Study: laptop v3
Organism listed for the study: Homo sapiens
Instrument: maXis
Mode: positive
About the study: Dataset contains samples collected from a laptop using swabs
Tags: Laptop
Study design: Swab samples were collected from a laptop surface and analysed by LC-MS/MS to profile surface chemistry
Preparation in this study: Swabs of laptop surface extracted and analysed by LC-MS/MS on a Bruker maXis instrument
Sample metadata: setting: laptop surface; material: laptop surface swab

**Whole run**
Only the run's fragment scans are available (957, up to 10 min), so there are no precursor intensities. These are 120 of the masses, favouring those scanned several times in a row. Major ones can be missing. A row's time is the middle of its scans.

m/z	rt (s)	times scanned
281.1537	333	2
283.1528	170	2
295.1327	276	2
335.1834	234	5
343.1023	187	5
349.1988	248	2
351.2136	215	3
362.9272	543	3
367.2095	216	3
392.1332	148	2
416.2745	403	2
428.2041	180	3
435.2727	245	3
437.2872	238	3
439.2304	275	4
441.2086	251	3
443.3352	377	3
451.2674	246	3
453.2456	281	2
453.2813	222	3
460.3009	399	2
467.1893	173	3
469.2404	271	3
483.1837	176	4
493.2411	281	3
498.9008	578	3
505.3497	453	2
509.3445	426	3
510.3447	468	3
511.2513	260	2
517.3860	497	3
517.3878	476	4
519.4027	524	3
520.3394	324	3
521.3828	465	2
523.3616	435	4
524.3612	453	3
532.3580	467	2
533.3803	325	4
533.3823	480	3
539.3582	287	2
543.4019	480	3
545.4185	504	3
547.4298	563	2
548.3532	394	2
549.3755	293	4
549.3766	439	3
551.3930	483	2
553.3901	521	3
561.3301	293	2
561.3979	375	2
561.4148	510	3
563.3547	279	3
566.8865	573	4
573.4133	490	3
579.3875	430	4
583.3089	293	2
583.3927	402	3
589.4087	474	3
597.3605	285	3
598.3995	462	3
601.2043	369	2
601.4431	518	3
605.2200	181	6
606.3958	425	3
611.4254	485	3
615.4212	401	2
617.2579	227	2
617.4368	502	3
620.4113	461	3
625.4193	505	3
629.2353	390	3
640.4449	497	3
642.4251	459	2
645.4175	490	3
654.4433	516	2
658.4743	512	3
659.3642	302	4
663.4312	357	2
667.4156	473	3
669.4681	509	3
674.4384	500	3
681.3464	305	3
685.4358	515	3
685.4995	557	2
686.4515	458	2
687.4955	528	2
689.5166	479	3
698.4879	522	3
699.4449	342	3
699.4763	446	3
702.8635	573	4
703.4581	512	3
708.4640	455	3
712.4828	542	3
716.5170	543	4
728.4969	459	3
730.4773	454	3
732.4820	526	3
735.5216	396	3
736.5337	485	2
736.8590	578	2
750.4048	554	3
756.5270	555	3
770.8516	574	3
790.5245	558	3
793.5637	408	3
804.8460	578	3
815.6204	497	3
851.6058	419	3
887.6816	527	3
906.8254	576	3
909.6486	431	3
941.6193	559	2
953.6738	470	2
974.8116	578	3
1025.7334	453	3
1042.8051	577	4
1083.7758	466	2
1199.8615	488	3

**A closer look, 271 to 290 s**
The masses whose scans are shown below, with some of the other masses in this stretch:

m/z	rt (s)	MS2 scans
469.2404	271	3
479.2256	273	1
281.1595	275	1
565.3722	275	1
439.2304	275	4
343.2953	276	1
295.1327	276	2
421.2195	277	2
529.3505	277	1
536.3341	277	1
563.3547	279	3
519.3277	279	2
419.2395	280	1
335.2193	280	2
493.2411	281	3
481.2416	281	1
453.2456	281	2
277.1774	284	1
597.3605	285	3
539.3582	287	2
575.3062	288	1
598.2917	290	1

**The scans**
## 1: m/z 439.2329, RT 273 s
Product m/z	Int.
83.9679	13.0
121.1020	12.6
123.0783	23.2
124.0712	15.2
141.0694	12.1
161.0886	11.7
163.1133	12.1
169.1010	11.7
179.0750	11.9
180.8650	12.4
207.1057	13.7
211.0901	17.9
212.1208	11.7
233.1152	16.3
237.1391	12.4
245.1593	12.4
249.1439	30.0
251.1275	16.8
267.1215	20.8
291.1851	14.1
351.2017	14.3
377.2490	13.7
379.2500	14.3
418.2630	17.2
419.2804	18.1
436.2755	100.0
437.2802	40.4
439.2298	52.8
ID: Small ions: 169.1010 C13H13+, 141.0694 C11H9+, 121.1020 C9H13+. No confident formula. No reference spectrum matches.

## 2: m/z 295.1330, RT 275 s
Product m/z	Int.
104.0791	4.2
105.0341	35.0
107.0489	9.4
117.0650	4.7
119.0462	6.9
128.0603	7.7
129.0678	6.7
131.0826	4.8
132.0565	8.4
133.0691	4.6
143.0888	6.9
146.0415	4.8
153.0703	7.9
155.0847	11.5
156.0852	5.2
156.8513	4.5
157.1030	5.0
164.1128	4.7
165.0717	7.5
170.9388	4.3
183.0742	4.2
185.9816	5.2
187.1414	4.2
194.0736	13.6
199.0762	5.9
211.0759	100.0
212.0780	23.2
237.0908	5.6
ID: Ion C19H19O3+, likely [M+H]+ of C19H18O3; structure open. (p = 0.70).
Assigned peaks:
- 105.0341 C7H5O+ (loss of C12H14O2)
- 107.0489 C7H7O+ (loss of C12H12O2)
- 153.0703 C12H9+ (loss of C7H10O3)
- 155.0847 C12H11+ (loss of C7H8O3)
- 194.0736 C14H10O+•
- 199.0762 C13H11O2+ (loss of C6H8O)
- 211.0759 C14H11O2+ (loss of C5H8O)
- 237.0908 C16H13O2+ (loss of C3H6O)

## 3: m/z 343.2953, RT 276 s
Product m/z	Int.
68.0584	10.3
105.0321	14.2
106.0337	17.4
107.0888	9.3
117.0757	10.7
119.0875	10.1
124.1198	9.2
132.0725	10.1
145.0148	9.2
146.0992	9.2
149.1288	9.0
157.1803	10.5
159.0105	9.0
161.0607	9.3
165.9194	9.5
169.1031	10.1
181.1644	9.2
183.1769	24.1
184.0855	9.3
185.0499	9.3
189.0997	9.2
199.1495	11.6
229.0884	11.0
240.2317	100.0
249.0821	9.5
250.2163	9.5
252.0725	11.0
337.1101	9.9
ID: Best ion formula, uncertain: C19H39N2O3+. Some main peaks are unassigned, so the spectrum may be mixed.

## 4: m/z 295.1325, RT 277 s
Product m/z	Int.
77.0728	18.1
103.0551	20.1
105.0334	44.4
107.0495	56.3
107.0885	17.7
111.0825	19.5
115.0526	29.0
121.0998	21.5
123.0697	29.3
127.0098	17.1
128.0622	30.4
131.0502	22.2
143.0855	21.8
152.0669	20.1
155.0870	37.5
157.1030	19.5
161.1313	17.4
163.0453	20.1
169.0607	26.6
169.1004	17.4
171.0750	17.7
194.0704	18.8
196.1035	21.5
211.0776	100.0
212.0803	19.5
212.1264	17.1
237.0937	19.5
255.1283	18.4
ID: Best ion formula, uncertain: C19H19O3+. Some main peaks are unassigned, so the spectrum may be mixed.

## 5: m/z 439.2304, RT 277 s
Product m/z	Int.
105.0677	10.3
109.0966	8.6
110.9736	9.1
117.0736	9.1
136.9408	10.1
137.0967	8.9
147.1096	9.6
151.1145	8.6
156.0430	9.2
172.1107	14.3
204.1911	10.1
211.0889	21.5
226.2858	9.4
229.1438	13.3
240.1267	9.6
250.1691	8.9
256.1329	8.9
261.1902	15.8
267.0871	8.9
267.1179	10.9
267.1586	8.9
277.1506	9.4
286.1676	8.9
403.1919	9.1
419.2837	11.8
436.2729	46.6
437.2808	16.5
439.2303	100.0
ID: Small ions: 137.0967 C9H13O+. No confident formula. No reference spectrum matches.

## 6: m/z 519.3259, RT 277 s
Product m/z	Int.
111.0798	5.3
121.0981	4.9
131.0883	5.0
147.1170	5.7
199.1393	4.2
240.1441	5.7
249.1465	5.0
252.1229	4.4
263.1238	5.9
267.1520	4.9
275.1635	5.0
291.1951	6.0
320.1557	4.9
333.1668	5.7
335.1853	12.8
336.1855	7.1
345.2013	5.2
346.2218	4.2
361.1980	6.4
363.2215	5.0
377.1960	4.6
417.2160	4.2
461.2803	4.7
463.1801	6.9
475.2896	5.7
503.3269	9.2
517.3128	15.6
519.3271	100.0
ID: Best ion formula, uncertain: C28H48NaO7+. This scan alone may not settle the call.

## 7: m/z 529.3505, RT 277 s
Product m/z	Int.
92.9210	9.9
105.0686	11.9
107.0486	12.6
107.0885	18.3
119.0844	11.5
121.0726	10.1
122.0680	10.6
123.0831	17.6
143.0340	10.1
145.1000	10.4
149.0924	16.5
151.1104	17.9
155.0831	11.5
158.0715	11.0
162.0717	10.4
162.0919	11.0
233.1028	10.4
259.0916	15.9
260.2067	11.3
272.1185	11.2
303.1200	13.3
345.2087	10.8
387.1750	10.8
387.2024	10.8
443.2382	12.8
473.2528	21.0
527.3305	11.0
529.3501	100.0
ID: Best ion formula, uncertain: C30H50NaO6+. This scan alone may not settle the call.

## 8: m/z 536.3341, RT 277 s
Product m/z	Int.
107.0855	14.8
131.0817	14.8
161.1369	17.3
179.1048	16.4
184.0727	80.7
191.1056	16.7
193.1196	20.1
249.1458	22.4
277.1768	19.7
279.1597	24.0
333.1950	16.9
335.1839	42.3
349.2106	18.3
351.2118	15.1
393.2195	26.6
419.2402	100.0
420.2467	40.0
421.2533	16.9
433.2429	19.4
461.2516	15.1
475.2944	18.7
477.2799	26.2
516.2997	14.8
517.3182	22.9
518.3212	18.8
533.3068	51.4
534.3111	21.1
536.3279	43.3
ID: Losses from the precursor: H2O to 518.3212. Small ions: 107.0855 C8H11+. No confident formula. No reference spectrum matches.

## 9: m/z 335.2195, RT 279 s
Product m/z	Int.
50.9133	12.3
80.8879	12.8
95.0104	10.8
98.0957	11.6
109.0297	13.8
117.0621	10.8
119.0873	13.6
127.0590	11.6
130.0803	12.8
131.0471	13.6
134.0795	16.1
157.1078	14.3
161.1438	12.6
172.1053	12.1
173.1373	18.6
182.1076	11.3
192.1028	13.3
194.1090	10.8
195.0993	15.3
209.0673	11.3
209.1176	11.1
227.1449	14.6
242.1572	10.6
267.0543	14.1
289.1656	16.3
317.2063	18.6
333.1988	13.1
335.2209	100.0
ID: Best ion formula, uncertain: C18H32NaO4+. This scan alone may not settle the call. Some main peaks are unassigned, so the spectrum may be mixed.

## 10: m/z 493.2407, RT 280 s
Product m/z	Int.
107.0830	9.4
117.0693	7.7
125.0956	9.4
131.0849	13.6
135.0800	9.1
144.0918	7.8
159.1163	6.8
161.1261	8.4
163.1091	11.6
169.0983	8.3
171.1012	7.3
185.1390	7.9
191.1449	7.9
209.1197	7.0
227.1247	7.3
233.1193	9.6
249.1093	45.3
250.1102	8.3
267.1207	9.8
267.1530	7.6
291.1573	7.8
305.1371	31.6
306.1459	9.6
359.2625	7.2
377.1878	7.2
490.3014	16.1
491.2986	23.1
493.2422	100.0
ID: Small ions: 159.1163 C12H15+, 131.0849 C10H11+, 117.0693 C9H9+. No confident formula. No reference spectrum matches.

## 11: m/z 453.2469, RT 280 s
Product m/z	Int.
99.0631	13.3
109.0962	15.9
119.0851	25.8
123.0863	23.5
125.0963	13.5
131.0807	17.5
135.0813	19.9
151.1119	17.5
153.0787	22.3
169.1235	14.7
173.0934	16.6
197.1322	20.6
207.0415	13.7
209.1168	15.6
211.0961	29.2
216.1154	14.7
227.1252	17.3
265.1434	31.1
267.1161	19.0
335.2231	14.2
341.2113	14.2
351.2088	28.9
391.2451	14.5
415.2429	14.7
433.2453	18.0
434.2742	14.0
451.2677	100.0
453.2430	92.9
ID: Small ions: 135.0813 C9H11O+, 131.0807 C5H11N2O2+, 125.0963 C8H13O+, 119.0851 C9H11+. No confident formula. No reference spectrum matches.

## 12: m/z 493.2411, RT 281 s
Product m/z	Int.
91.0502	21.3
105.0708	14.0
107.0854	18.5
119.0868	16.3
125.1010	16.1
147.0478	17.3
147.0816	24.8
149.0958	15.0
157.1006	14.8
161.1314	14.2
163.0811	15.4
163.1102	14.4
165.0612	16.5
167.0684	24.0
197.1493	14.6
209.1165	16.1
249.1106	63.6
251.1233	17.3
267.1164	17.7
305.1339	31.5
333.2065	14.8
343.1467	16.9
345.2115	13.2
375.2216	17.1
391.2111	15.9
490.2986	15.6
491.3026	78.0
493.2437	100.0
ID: Small ions: 157.1006 C12H13+, 107.0854 C8H11+, 105.0708 C8H9+. No confident formula. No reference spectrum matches.

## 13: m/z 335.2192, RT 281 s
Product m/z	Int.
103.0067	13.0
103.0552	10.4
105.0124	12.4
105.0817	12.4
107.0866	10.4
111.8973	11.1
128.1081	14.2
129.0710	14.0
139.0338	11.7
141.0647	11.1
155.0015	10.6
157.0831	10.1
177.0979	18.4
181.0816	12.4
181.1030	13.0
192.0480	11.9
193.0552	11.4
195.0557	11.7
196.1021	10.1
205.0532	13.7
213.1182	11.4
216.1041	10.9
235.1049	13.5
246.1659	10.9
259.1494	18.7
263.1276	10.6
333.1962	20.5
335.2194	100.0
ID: Best ion formula, uncertain: C18H32NaO4+. This scan alone may not settle the call. Some main peaks are unassigned, so the spectrum may be mixed.

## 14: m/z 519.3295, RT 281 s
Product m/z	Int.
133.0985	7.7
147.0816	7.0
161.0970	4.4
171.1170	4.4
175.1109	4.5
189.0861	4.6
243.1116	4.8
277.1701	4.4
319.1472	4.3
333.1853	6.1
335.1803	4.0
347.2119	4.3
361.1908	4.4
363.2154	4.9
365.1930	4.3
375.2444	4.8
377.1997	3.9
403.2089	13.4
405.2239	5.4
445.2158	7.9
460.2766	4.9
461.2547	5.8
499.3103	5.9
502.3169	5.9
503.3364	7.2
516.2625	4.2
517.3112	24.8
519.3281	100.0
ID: Best ion formula, uncertain: C28H48NaO7+.

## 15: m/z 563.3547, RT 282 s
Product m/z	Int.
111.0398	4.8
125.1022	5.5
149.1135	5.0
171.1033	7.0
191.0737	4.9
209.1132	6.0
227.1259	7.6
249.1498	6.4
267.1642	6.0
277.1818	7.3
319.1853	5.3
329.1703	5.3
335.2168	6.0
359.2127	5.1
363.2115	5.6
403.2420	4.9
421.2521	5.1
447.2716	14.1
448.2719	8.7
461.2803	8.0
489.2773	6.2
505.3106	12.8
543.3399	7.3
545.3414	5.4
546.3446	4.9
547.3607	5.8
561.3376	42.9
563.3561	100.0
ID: Best ion formula, uncertain: C30H52NaO8+. This scan alone may not settle the call.

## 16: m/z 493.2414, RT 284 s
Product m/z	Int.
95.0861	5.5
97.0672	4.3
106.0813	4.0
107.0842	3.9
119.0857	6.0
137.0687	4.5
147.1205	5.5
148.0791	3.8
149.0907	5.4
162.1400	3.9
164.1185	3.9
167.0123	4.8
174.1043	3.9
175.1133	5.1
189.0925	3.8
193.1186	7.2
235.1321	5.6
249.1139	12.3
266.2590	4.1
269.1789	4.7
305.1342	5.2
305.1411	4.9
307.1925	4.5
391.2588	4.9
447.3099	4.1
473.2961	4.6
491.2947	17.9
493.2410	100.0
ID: Small ions: 119.0857 C9H11+, 95.0861 C7H11+. No confident formula. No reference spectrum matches.

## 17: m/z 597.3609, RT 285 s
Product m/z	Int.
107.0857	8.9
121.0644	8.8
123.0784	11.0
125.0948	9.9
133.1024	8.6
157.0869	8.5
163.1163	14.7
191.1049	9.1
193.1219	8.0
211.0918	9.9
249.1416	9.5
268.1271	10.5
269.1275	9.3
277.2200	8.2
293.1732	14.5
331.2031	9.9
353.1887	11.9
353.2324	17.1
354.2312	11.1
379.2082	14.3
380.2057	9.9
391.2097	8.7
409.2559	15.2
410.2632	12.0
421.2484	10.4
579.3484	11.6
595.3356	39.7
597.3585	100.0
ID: Losses from the precursor: H2O to 579.3484. Small ions: 157.0869 C8H13O3+, 107.0857 C8H11+. No confident formula. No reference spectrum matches.

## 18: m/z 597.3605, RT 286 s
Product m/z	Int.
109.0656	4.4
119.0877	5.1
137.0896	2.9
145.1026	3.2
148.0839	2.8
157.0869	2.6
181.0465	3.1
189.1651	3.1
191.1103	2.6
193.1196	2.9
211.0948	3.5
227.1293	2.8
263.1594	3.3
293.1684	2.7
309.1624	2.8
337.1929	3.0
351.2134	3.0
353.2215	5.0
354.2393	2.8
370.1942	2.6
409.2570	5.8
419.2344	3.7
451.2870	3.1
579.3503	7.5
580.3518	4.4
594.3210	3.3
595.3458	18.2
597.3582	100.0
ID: Losses from the precursor: H2O to 579.3503. Small ions: 157.0869 C8H13O3+, 109.0656 C7H9O+. No confident formula. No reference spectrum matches.

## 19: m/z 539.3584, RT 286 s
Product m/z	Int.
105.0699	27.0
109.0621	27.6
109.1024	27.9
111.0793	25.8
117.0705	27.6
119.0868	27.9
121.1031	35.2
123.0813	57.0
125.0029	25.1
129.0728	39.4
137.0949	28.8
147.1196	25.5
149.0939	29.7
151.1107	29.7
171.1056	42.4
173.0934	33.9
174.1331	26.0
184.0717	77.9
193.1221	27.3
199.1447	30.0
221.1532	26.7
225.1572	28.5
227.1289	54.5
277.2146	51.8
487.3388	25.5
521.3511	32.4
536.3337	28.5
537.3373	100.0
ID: Small ions: 123.0813 C8H11O+, 117.0705 C9H9+, 105.0699 C8H9+. No confident formula. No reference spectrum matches.

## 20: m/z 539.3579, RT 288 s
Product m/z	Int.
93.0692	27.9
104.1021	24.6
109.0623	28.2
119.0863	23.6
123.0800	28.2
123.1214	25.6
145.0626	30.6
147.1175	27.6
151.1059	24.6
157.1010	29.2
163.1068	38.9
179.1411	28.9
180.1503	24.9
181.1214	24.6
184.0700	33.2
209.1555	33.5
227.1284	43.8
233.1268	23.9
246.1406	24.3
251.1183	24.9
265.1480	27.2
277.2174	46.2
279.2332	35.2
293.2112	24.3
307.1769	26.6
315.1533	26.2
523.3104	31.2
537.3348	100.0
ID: Small ions: 163.1068 C6H15N2O3+, 157.1010 C12H13+, 147.1175 C11H15+, 119.0863 C9H11+, 93.0692 C7H9+. No confident formula. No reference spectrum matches.

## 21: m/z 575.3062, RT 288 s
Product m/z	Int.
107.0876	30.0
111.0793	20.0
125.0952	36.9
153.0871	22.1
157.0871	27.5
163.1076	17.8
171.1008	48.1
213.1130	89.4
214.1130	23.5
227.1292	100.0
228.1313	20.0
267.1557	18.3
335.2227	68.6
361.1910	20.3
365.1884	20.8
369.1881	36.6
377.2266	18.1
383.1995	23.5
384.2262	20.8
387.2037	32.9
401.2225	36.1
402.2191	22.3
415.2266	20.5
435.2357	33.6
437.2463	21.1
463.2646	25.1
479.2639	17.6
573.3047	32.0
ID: Best ion formula, uncertain: C28H47O12+. This scan alone may not settle the call.

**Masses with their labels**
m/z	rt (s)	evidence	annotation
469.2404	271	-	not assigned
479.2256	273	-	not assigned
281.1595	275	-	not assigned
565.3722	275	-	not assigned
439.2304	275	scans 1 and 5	not assigned
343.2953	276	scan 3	tentatively C19H39N2O3+ (the spectrum may be mixed)
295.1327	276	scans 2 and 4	probably C19H18O3 [M+H]+
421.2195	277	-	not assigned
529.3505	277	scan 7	tentatively C30H50NaO6+
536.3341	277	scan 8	not assigned
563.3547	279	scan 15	tentatively C30H52NaO8+
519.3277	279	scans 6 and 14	tentatively C28H48NaO7+
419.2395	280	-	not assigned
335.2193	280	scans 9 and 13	tentatively C18H32NaO4+ (the spectrum may be mixed)
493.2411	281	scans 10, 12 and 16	not assigned
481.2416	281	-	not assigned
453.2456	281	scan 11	not assigned
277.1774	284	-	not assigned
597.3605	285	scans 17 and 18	not assigned
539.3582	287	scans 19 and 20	not assigned
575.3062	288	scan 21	tentatively C28H47O12+
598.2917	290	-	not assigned